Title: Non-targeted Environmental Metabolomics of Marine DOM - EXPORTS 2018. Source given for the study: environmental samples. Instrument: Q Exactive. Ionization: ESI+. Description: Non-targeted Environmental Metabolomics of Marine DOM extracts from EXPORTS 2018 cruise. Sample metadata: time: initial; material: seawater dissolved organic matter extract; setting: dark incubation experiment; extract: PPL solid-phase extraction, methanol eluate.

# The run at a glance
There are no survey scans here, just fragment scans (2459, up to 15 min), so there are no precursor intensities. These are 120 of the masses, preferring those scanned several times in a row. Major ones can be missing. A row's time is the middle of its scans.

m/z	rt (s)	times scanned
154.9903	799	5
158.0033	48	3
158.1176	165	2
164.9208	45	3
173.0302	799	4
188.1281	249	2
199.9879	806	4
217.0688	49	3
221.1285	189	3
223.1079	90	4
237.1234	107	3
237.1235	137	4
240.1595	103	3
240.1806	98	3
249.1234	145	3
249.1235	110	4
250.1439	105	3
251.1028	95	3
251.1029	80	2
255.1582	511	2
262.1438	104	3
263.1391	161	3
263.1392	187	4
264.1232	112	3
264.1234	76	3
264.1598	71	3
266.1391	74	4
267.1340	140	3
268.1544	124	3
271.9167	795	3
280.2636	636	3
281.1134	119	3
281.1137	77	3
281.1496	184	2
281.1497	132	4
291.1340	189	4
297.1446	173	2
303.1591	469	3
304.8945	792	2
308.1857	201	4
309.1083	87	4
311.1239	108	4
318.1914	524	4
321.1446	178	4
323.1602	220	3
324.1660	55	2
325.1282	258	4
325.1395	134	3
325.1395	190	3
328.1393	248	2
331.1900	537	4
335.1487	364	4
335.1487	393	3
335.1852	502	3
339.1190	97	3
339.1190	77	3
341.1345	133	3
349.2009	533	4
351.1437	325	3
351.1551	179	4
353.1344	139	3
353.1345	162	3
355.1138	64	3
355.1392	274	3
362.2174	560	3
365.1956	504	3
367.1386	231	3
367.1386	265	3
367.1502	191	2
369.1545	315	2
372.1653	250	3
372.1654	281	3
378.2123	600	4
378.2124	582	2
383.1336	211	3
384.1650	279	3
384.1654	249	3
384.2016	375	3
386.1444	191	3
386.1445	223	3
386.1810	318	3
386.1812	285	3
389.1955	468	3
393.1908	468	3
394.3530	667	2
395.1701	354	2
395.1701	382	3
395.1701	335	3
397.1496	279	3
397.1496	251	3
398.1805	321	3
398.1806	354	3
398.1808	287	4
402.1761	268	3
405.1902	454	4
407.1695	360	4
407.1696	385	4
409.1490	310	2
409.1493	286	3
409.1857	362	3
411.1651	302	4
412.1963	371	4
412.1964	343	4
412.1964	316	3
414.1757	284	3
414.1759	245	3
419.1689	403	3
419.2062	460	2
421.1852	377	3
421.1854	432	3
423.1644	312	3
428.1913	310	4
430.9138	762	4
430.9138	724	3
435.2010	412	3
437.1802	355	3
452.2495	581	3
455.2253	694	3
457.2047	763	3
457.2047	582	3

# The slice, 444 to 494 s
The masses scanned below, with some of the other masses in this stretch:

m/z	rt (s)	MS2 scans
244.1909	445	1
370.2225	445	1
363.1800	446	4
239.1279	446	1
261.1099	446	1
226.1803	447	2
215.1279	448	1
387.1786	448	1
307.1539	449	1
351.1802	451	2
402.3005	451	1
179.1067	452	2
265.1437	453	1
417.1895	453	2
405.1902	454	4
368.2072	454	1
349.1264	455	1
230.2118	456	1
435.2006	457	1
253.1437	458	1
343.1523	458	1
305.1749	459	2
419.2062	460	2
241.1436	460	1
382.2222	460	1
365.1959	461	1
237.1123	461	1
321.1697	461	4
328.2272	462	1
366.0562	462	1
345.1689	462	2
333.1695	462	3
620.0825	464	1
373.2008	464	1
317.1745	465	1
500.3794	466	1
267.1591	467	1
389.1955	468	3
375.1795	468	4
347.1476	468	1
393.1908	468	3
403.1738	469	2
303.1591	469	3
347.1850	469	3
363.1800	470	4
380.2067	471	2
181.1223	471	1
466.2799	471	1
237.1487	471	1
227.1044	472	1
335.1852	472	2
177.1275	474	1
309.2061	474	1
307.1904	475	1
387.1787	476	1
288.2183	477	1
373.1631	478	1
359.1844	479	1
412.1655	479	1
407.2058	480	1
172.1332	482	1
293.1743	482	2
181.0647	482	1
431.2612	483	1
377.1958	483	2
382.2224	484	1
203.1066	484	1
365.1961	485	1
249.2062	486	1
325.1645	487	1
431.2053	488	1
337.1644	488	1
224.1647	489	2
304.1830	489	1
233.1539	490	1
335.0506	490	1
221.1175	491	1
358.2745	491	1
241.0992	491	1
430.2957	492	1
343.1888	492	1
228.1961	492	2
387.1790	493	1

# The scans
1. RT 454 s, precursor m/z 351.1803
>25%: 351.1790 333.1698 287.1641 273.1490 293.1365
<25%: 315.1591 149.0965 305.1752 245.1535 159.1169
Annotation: The ion is C19H27O6+.
Peak assignments:
  149.0965 = C10H13O+
  159.1169 = C12H15+ (C7H12O6 lost)
  245.1535 = C16H21O2+ (C3H6O4 lost)
  273.1490 = C17H21O3+ (C2H6O3 lost)
  287.1641 = C18H23O3+ (CH2O2 + H2O lost)
  305.1752 = C18H25O4+ (CH2O2 lost)
  315.1591 = C19H23O4+ (2 H2O lost)
  333.1698 = C19H25O5+ (H2O lost)
  351.1790 = C19H27O6+ precursor

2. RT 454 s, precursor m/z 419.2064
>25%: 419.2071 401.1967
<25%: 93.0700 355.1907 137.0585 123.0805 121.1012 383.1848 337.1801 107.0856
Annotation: The ion is C23H31O7+.
Peak assignments:
  93.0700 = C7H9+
  107.0856 = C8H11+
  121.1012 = C9H13+
  337.1801 = C22H25O3+
  355.1907 = C22H27O4+ (CH2O2 + H2O lost)
  383.1848 = C23H27O5+ (2 H2O lost)
  401.1967 = C23H29O6+ (H2O lost)
  419.2071 = C23H31O7+ precursor

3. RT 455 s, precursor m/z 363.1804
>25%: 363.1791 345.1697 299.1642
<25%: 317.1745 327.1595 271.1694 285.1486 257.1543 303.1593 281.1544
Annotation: The ion is C20H27O6+.
Peak assignments:
  257.1543 = C17H21O2+ (C3H6O4 lost)
  271.1694 = C18H23O2+ (C2H4O4 lost)
  281.1544 = C19H21O2+
  285.1486 = C18H21O3+ (C2H6O3 lost)
  299.1642 = C19H23O3+ (CH2O2 + H2O lost)
  303.1593 = C18H23O4+ (C2H4O2 lost)
  317.1745 = C19H25O4+ (CH2O2 lost)
  327.1595 = C20H23O4+ (2 H2O lost)
  345.1697 = C20H25O5+ (H2O lost)
  363.1791 = C20H27O6+ precursor

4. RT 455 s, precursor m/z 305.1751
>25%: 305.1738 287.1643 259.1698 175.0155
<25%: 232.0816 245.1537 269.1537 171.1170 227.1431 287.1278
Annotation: The ion is C18H25O4+.
Peak assignments:
  171.1170 = C13H15+ (C5H10O4 lost)
  227.1431 = C16H19O+ (C2H6O3 lost)
  245.1537 = C16H21O2+ (C2H4O2 lost)
  259.1698 = C17H23O2+ (CH2O2 lost)
  269.1537 = C18H21O2+ (2 H2O lost)
  287.1643 = C18H23O3+ (H2O lost)
  305.1738 = C18H25O4+ precursor

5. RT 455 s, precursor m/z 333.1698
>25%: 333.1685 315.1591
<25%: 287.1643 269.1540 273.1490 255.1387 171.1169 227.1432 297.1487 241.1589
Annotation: The ion is C19H25O5+.
Peak assignments:
  171.1169 = C13H15+ (C6H10O5 lost)
  227.1432 = C16H19O+ (C3H6O4 lost)
  241.1589 = C17H21O+ (C2H4O4 lost)
  255.1387 = C17H19O2+ (C2H6O3 lost)
  269.1540 = C18H21O2+ (CH2O2 + H2O lost)
  273.1490 = C17H21O3+ (C2H4O2 lost)
  287.1643 = C18H23O3+ (CH2O2 lost)
  297.1487 = C19H21O3+ (2 H2O lost)
  315.1591 = C19H23O4+ (H2O lost)
  333.1685 = C19H25O5+ precursor

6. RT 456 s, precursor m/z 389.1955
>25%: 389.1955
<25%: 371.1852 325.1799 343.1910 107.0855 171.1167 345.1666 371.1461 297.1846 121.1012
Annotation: Best ion formula, uncertain: C22H29O6+.
Peak assignments:
  107.0855 = C8H11+
  121.1012 = C9H13+
  171.1167 = C13H15+
  297.1846 = C20H25O2+ (C2H4O4 lost)
  325.1799 = C21H25O3+ (CH2O2 + H2O lost)
  343.1910 = C21H27O4+ (CH2O2 lost)
  371.1852 = C22H27O5+ (H2O lost)
  389.1955 = C22H29O6+ precursor

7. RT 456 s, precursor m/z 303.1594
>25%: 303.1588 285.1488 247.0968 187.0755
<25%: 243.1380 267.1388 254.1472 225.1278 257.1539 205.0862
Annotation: The ion is C18H23O4+.
Peak assignments:
  187.0755 = C12H11O2+ (C6H12O2 lost)
  205.0862 = C12H13O3+ (C6H10O lost)
  225.1278 = C16H17O+ (C2H6O3 lost)
  243.1380 = C16H19O2+ (C2H4O2 lost)
  247.0968 = C14H15O4+ (C4H8 lost)
  257.1539 = C17H21O2+ (CH2O2 lost)
  267.1388 = C18H19O2+ (2 H2O lost)
  285.1488 = C18H21O3+ (H2O lost)
  303.1588 = C18H23O4+ precursor

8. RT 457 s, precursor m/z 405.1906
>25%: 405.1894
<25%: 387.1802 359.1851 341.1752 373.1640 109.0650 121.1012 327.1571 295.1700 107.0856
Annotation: The ion is C22H29O7+.
Peak assignments:
  107.0856 = C8H11+
  109.0650 = C7H9O+
  121.1012 = C9H13+
  295.1700 = C20H23O2+ (C2H6O5 lost)
  341.1752 = C21H25O4+ (CH2O2 + H2O lost)
  359.1851 = C21H27O5+ (CH2O2 lost)
  373.1640 = C21H25O6+ (CH4O lost)
  387.1802 = C22H27O6+ (H2O lost)
  405.1894 = C22H29O7+ precursor

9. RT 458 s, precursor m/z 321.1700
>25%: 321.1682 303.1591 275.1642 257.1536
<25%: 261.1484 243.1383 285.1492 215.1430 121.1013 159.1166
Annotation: The ion is C18H25O5+.
Peak assignments:
  121.1013 = C9H13+
  159.1166 = C12H15+ (C6H10O5 lost)
  215.1430 = C15H19O+ (C3H6O4 lost)
  243.1383 = C16H19O2+ (C2H6O3 lost)
  257.1536 = C17H21O2+ (CH2O2 + H2O lost)
  261.1484 = C16H21O3+ (C2H4O2 lost)
  275.1642 = C17H23O3+ (CH2O2 lost)
  285.1492 = C18H21O3+ (2 H2O lost)
  303.1591 = C18H23O4+ (H2O lost)
  321.1682 = C18H25O5+ precursor

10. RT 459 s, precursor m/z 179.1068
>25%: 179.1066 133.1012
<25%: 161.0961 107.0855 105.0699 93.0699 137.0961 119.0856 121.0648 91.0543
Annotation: The ion is C11H15O2+.
Peak assignments:
  91.0543 = C7H7+ (C4H8O2 lost)
  93.0699 = C7H9+ (C4H6O2 lost)
  105.0699 = C8H9+ (C3H6O2 lost)
  107.0855 = C8H11+ (C3H4O2 lost)
  119.0856 = C9H11+ (C2H4O2 lost)
  121.0648 = C8H9O+ (C3H6O lost)
  133.1012 = C10H13+ (CH2O2 lost)
  137.0961 = C9H13O+ (C2H2O lost)
  161.0961 = C11H13O+ (H2O lost)
  179.1066 = C11H15O2+ precursor

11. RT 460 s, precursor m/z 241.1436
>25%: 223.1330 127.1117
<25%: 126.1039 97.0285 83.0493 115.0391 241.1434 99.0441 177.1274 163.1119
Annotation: Likely formula C13H20O4 ([M+H]+, ion C13H21O4+).
Peak assignments:
  83.0493 = C5H7O+ (C8H14O3 lost)
  97.0285 = C5H5O2+ (C8H16O2 lost)
  99.0441 = C5H7O2+ (C8H14O2 lost)
  115.0391 = C5H7O3+ (C8H14O lost)
  127.1117 = C8H15O+ (C5H6O3 lost)
  163.1119 = C11H15O+ (C2H6O3 lost)
  177.1274 = C12H17O+ (CH2O2 + H2O lost)
  223.1330 = C13H19O3+ (H2O lost)
  241.1434 = C13H21O4+ precursor

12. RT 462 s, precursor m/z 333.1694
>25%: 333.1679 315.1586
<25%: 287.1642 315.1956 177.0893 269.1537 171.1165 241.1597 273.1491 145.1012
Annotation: The ion is C19H25O5+.
Peak assignments:
  145.1012 = C11H13+ (C8H12O5 lost)
  171.1165 = C13H15+ (C6H10O5 lost)
  241.1597 = C17H21O+ (C2H4O4 lost)
  269.1537 = C18H21O2+ (CH2O2 + H2O lost)
  273.1491 = C17H21O3+ (C2H4O2 lost)
  287.1642 = C18H23O3+ (CH2O2 lost)
  315.1586 = C19H23O4+ (H2O lost)
  333.1679 = C19H25O5+ precursor

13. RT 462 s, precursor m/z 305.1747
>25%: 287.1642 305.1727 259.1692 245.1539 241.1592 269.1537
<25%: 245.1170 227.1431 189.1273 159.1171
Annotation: The ion is C18H25O4+.
Peak assignments:
  159.1171 = C12H15+ (C6H10O4 lost)
  189.1273 = C13H17O+ (C5H8O3 lost)
  227.1431 = C16H19O+ (C2H6O3 lost)
  241.1592 = C17H21O+ (CH2O2 + H2O lost)
  245.1170 = C15H17O3+ (C3H8O lost)
  245.1539 = C16H21O2+ (C2H4O2 lost)
  259.1692 = C17H23O2+ (CH2O2 lost)
  269.1537 = C18H21O2+ (2 H2O lost)
  287.1642 = C18H23O3+ (H2O lost)
  305.1727 = C18H25O4+ precursor

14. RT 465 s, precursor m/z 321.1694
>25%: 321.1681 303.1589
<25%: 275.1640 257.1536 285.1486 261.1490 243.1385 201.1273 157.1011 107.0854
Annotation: The ion is C18H25O5+.
Peak assignments:
  107.0854 = C8H11+
  157.1011 = C12H13+ (C6H12O5 lost)
  201.1273 = C14H17O+ (C4H8O4 lost)
  243.1385 = C16H19O2+ (C2H6O3 lost)
  257.1536 = C17H21O2+ (CH2O2 + H2O lost)
  261.1490 = C16H21O3+ (C2H4O2 lost)
  275.1640 = C17H23O3+ (CH2O2 lost)
  285.1486 = C18H21O3+ (2 H2O lost)
  303.1589 = C18H23O4+ (H2O lost)
  321.1681 = C18H25O5+ precursor

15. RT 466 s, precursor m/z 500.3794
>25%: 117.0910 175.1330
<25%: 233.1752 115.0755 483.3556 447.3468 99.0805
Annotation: Likely PPG (8), CC(O)COC(C)COC(C)COC(C)COC(C)COC(C)COC(C)COC(C)CO (C24H50O9, [M+NH4]+).
Candidates for C24H50O9 [M+NH4]+, with the chance of each:
  75% PPG (8), CC(O)COC(C)COC(C)COC(C)COC(C)COC(C)COC(C)COC(C)CO
  5% OCCCOCCCOCCCOCCCOCCCOCCCOCCCOCCCO
  4% CC(O)COC(C)COC(C)COC(C)COCC(C)OCC(C)OCC(C)OCC(C)O
  16% none of these
Peak assignments:
  99.0805 = C6H11O+
  115.0755 = C6H11O2+
  117.0910 = C6H13O2+
  175.1330 = C9H19O3+
  233.1752 = C12H25O4+

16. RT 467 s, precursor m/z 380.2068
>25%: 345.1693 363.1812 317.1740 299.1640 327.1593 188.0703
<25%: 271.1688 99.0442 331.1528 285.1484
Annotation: The ion is C20H30NO6+.
Peak assignments:
  99.0442 = C5H7O2+
  188.0703 = C11H10NO2+ (C9H20O4 lost)
  271.1688 = C18H23O2+ (C2H7NO4 lost)
  285.1484 = C18H21O3+
  299.1640 = C19H23O3+
  317.1740 = C19H25O4+ (CH5NO2 lost)
  327.1593 = C20H23O4+ (2 H2O + NH3 lost)
  345.1693 = C20H25O5+ (H2O + NH3 lost)
  363.1812 = C20H27O6+ (NH3 lost)

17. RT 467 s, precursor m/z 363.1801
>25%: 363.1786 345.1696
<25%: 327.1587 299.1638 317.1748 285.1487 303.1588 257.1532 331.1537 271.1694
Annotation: The ion is C20H27O6+.
Peak assignments:
  257.1532 = C17H21O2+ (C3H6O4 lost)
  271.1694 = C18H23O2+ (C2H4O4 lost)
  285.1487 = C18H21O3+ (C2H6O3 lost)
  299.1638 = C19H23O3+ (CH2O2 + H2O lost)
  303.1588 = C18H23O4+ (C2H4O2 lost)
  317.1748 = C19H25O4+ (CH2O2 lost)
  327.1587 = C20H23O4+ (2 H2O lost)
  331.1537 = C19H23O5+ (CH4O lost)
  345.1696 = C20H25O5+ (H2O lost)
  363.1786 = C20H27O6+ precursor

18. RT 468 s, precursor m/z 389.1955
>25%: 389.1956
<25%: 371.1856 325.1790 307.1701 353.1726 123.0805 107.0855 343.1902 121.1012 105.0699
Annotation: The ion is C22H29O6+.
Peak assignments:
  105.0699 = C8H9+
  107.0855 = C8H11+
  121.1012 = C9H13+
  307.1701 = C21H23O2+
  325.1790 = C21H25O3+ (CH2O2 + H2O lost)
  343.1902 = C21H27O4+ (CH2O2 lost)
  371.1856 = C22H27O5+ (H2O lost)
  389.1956 = C22H29O6+ precursor

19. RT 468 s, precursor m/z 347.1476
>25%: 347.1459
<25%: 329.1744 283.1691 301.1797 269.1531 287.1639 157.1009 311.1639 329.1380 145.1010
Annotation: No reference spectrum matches. No formula scored well. Mass differences fit H2O to 329.1380. Low-mass fragments fit 157.1009 C12H13+, 145.1010 C11H13+.

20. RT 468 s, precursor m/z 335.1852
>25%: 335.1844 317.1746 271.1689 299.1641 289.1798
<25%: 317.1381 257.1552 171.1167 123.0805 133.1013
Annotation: The ion is C19H27O5+.
Peak assignments:
  133.1013 = C10H13+
  171.1167 = C13H15+ (C6H12O5 lost)
  271.1689 = C18H23O2+ (CH2O2 + H2O lost)
  289.1798 = C18H25O3+ (CH2O2 lost)
  299.1641 = C19H23O3+ (2 H2O lost)
  317.1746 = C19H25O4+ (H2O lost)
  335.1844 = C19H27O5+ precursor

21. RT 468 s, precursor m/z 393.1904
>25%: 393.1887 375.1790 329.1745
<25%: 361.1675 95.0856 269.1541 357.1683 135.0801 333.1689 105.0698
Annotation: Likely formula C21H28O7 ([M+H]+, ion C21H29O7+). Likely class: Prenol lipids.
Peak assignments:
  95.0856 = C7H11+
  105.0698 = C8H9+
  135.0801 = C9H11O+
  269.1541 = C18H21O2+ (C3H8O5 lost)
  329.1745 = C20H25O4+ (CH2O2 + H2O lost)
  333.1689 = C19H25O5+ (C2H4O2 lost)
  393.1887 = C21H29O7+ precursor

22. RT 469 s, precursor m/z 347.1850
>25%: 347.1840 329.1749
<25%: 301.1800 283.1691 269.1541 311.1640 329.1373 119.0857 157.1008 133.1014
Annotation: The ion is C20H27O5+.
Peak assignments:
  119.0857 = C9H11+
  133.1014 = C10H13+
  157.1008 = C12H13+ (C8H14O5 lost)
  269.1541 = C18H21O2+ (C2H6O3 lost)
  283.1691 = C19H23O2+ (CH2O2 + H2O lost)
  301.1800 = C19H25O3+ (CH2O2 lost)
  311.1640 = C20H23O3+ (2 H2O lost)
  329.1749 = C20H25O4+ (H2O lost)
  347.1840 = C20H27O5+ precursor

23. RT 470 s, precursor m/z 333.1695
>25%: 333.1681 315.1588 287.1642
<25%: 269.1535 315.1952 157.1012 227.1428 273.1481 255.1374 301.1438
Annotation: The ion is C19H25O5+.
Peak assignments:
  157.1012 = C12H13+ (C7H12O5 lost)
  227.1428 = C16H19O+ (C3H6O4 lost)
  255.1374 = C17H19O2+ (C2H6O3 lost)
  269.1535 = C18H21O2+ (CH2O2 + H2O lost)
  273.1481 = C17H21O3+ (C2H4O2 lost)
  287.1642 = C18H23O3+ (CH2O2 lost)
  301.1438 = C18H21O4+ (CH4O lost)
  315.1588 = C19H23O4+ (H2O lost)
  333.1681 = C19H25O5+ precursor

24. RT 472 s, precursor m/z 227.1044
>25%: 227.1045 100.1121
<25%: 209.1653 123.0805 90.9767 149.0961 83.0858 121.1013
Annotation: The ion is C13H16NaO2+. Another ion of the same compound would help confirm this.

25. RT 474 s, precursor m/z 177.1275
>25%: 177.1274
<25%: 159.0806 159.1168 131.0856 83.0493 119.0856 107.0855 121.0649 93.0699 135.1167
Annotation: The ion is C12H17O+.
Peak assignments:
  83.0493 = C5H7O+ (C7H10 lost)
  93.0699 = C7H9+ (C5H8O lost)
  107.0855 = C8H11+ (C4H6O lost)
  119.0856 = C9H11+ (C3H6O lost)
  121.0649 = C8H9O+ (C4H8 lost)
  131.0856 = C10H11+ (C2H6O lost)
  135.1167 = C10H15+ (C2H2O lost)
  159.1168 = C12H15+ (H2O lost)
  177.1274 = C12H17O+ precursor

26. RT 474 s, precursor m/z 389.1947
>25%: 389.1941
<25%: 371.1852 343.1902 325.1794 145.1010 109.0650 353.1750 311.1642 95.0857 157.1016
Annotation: The ion is C22H29O6+. This scan alone may not settle the call.
Candidates for C22H28O6 [M+H]+, with the chance of each:
  13% Quassin, COC1=CC(C)C2CC3OC(=O)CC4C(C)=C(OC)C(=O)C(C2(C)C1=O)C34C
  3% COC1=CC(C)C2CC3OC(=O)C=C4C(C)C5OCOC5C(C43C)C2(C)C1=O
  3% COC(=O)C1=CCC23CCC(C(C)(C=CC=C(C)C(=O)O)OC2=O)C3(C)CC1
  81% none of these
Peak assignments:
  95.0857 = C7H11+
  109.0650 = C7H9O+
  145.1010 = C11H13+
  157.1016 = C12H13+
  311.1642 = C20H23O3+ (C2H6O3 lost)
  325.1794 = C21H25O3+ (CH2O2 + H2O lost)
  343.1902 = C21H27O4+ (CH2O2 lost)
  353.1750 = C22H25O4+ (2 H2O lost)
  371.1852 = C22H27O5+ (H2O lost)
  389.1941 = C22H29O6+ precursor

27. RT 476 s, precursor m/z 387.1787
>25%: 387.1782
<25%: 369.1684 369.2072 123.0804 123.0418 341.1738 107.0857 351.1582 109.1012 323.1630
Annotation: Likely formula C20H28O6 ([M+Na]+, ion C20H28NaO6+). This scan alone may not settle the call.
Peak assignments:
  107.0857 = C8H11+
  109.1012 = C8H13+
  123.0418 = C5H8NaO2+
  369.1684 = C20H26NaO5+ (H2O lost)
  387.1782 = C20H28NaO6+ precursor

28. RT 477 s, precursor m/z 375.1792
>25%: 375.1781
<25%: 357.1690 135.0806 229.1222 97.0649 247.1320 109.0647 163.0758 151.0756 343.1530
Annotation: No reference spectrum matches. Tentative formulas, best first: C21H27O6+ 0.73. Assuming C21H27O6+: fragments: 357.1690 C21H25O5+, 247.1320 C15H19O3+, 229.1222 C15H17O2+, 163.0758 C10H11O2+, 151.0756 C9H11O2+, 135.0806 C9H11O+, 109.0647 C7H9O+, 97.0649 C6H9O+. Mass differences fit H2O to 357.1690, CH4O to 343.1530, C6H10O4 to 229.1222.

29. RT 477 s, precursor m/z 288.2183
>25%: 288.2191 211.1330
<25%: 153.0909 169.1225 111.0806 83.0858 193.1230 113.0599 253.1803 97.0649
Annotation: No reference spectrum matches. No formula scored well. Mass differences fit H2O + NH3 to 253.1803. Low-mass fragments fit 169.1225 C10H17O2+, 113.0599 C6H9O2+, 111.0806 C7H11O+, 97.0649 C6H9O+, 83.0858 C6H11+.

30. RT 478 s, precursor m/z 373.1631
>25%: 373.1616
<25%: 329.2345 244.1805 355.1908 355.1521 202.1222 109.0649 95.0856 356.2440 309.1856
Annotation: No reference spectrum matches. No formula scored well. Mass differences fit H2O to 355.1521. Low-mass fragments fit 109.0649 C7H9O+, 95.0856 C7H11+.

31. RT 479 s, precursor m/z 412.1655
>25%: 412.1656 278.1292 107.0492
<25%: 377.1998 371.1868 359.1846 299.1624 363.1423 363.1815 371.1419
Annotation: [M+H]+ of C25H21N3O3; best candidate, uncertain: Coelenteramide, O=C(Cc1ccc(O)cc1)Nc1ncc(-c2ccc(O)cc2)nc1Cc1ccccc1.

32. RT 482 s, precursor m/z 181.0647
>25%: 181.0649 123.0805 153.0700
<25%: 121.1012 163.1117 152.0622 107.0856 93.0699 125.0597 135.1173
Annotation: Best ion formula, uncertain: C13H9O+.

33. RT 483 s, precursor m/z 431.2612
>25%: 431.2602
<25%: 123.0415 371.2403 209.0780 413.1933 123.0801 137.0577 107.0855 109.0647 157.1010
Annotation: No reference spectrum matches. No formula scored well. Mass differences fit C2H4O2 to 371.2403. Low-mass fragments fit 157.1010 C12H13+, 109.0647 C7H9O+, 107.0855 C8H11+.

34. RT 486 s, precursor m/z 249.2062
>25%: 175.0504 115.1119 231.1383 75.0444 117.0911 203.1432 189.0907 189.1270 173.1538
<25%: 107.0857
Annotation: Best ion formula, uncertain: C13H29O4+.

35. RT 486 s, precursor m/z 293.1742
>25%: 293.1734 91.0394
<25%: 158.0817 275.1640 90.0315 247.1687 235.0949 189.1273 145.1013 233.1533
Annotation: The ion is C17H25O4+. This scan alone may not settle the call.
Peak assignments:
  91.0394 = C3H7O3+
  145.1013 = C11H13+ (C6H12O4 lost)
  189.1273 = C13H17O+ (C4H8O3 lost)
  233.1533 = C15H21O2+ (C2H4O2 lost)
  247.1687 = C16H23O2+ (CH2O2 lost)
  275.1640 = C17H23O3+ (H2O lost)
  293.1734 = C17H25O4+ precursor

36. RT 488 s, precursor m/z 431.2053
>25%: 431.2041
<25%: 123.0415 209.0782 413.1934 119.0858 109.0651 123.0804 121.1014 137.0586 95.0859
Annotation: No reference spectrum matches. No formula scored well. Low-mass fragments fit 121.1014 C9H13+, 119.0858 C9H11+, 109.0651 C7H9O+, 95.0859 C7H11+.

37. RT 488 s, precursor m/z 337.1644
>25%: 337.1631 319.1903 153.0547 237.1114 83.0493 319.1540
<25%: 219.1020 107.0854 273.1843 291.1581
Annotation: Likely formula C18H24O6 ([M+H]+, ion C18H25O6+).
Peak assignments:
  83.0493 = C5H7O+
  107.0854 = C8H11+
  153.0547 = C8H9O3+ (C10H16O3 lost)
  219.1020 = C13H15O3+ (C5H10O3 lost)
  237.1114 = C13H17O4+ (C5H8O2 lost)
  319.1540 = C18H23O5+ (H2O lost)
  337.1631 = C18H25O6+ precursor

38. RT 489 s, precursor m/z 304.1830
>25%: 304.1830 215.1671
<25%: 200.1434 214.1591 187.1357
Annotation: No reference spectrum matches. Tentative formulas, best first: C19H27ClN+ 0.35.

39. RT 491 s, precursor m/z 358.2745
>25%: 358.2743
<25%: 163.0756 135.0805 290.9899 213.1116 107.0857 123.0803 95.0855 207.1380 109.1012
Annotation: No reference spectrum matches. Tentative formulas, best first: C23H36NO2+ 0.24. Low-mass fragments fit 135.0805 C9H11O+, 109.1012 C8H13+, 107.0857 C8H11+, 95.0855 C7H11+.

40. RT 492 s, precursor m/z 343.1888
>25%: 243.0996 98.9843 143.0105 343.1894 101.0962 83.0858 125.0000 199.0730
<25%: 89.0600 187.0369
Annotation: [M+H]+ of C14H31O7P; best candidate, uncertain: bis(2-butoxyethyl) 2-hydroxyethyl phosphate, CCCCOCCOP(=O)(OCCO)OCCOCCCC.
Candidates for C14H31O7P [M+H]+, with the chance of each:
  62% bis(2-butoxyethyl) 2-hydroxyethyl phosphate, CCCCOCCOP(=O)(OCCO)OCCOCCCC
  5% CCCCOCCOCCOP(=O)(O)OCCOCCCC (in silico)
  33% none of these
Peak assignments:
  83.0858 = C6H11+
  89.0600 = C4H9O2+
  98.9843 = H4O4P+
  101.0962 = C6H13O+
  125.0000 = C2H6O4P+
  143.0105 = C2H8O5P+
  187.0369 = C4H12O6P+ (C10H20O lost)
  199.0730 = C6H16O5P+ (C8H16O2 lost)
  243.0996 = C8H20O6P+ (C6H12O lost)
  343.1894 = C14H32O7P+ precursor

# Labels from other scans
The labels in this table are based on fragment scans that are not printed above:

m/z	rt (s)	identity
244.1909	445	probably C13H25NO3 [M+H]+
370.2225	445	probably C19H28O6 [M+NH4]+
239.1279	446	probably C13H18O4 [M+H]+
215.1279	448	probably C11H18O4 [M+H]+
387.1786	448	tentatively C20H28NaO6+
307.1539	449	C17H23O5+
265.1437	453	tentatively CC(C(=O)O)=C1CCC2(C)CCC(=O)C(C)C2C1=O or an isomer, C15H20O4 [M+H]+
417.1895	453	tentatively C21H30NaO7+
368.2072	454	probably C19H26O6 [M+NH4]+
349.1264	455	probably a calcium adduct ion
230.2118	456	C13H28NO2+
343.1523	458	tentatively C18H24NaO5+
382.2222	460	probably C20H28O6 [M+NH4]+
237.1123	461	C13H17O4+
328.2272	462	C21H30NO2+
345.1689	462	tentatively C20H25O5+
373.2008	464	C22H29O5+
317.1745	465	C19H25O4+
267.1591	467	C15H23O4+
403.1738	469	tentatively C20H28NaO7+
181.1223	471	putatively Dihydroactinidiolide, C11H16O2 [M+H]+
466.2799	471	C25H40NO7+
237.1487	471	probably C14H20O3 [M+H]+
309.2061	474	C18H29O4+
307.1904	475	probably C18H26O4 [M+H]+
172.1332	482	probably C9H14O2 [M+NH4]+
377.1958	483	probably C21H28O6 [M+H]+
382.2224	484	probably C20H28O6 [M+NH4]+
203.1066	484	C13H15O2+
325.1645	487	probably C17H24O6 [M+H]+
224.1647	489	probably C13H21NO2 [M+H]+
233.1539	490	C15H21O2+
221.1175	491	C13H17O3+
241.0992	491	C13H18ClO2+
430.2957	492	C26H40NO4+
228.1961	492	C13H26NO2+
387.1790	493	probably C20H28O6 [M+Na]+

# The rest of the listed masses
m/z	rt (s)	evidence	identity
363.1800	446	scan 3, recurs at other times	C20H27O6+ (perhaps background, or a peak's tail)
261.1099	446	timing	probably [M+Na]+ of the molecule that gives 239.1279 (C13H18O4)
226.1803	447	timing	probably [M+H-H2O]+ of the molecule that gives 244.1909 (C13H25NO3)
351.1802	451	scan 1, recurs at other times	C19H27O6+ (perhaps background, or a peak's tail)
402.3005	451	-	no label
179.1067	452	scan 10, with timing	probably [M+H-2H2O]+ of the molecule that gives 215.1279 (C11H18O4)
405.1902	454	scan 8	C22H29O7+
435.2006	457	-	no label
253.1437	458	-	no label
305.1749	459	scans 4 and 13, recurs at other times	C18H25O4+ (perhaps background, or a peak's tail)
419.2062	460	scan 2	C23H31O7+
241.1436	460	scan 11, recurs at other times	probably C13H20O4 [M+H]+ (perhaps background, or a peak's tail)
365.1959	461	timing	probably [M+H]+ of the molecule that gives 382.2222 (C20H28O6)
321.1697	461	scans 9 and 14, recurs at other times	C18H25O5+ (perhaps background, or a peak's tail)
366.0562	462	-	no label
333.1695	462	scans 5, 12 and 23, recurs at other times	C19H25O5+ (perhaps background, or a peak's tail)
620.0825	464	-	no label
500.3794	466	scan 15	likely PPG (8), C24H50O9 [M+NH4]+, usually a lab contaminant
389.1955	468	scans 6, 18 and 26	tentatively C22H29O6+
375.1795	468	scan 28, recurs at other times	no label (perhaps background, or a peak's tail)
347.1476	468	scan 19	no label
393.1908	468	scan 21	probably C21H28O7 [M+H]+
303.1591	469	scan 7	C18H23O4+
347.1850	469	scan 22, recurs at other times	C20H27O5+ (perhaps background, or a peak's tail)
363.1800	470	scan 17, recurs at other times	C20H27O6+ (perhaps background, or a peak's tail)
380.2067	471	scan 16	C20H30NO6+
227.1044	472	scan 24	probably C13H16NaO2+
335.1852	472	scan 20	C19H27O5+
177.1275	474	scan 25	C12H17O+
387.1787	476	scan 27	probably C20H28O6 [M+Na]+
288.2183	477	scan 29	no label
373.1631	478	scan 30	no label
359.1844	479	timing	probably [M+H-H2O]+ of the molecule that gives 377.1958 (C21H28O6)
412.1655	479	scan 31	tentatively Coelenteramide, C25H21N3O3 [M+H]+
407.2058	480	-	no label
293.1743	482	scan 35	probably C17H25O4+
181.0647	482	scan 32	tentatively C13H9O+
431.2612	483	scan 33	no label
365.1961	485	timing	probably [M+H]+ of the molecule that gives 382.2224 (C20H28O6)
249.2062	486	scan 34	tentatively C13H29O4+
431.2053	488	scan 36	no label
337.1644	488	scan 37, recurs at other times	probably C18H24O6 [M+H]+ (perhaps background, or a peak's tail)
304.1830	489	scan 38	no label
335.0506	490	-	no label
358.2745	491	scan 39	no label
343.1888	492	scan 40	tentatively bis(2-butoxyethyl) 2-hydroxyethyl phosphate, C14H31O7P [M+H]+, usually a lab contaminant

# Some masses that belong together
- At 445 s, 2 masses probably come from one molecule, C13H25NO3: 244.1909 [M+H]+ and 226.1803 [M+H-H2O]+.
- At 446 s, 2 masses probably come from one molecule, C13H18O4: 239.1279 [M+H]+ and 261.1099 [M+Na]+.
- At 448 s, 2 masses probably come from one molecule, C11H18O4: 215.1279 [M+H]+ and 179.1067 [M+H-2H2O]+.
- At 460 s, 2 masses probably come from one molecule, C20H28O6: 382.2222 [M+NH4]+ and 365.1959 [M+H]+.
- At 483 s, 2 masses probably come from one molecule, C21H28O6: 377.1958 [M+H]+ and 359.1844 [M+H-H2O]+.
- At 484 s, 2 masses probably come from one molecule, C20H28O6: 382.2224 [M+NH4]+ and 365.1961 [M+H]+.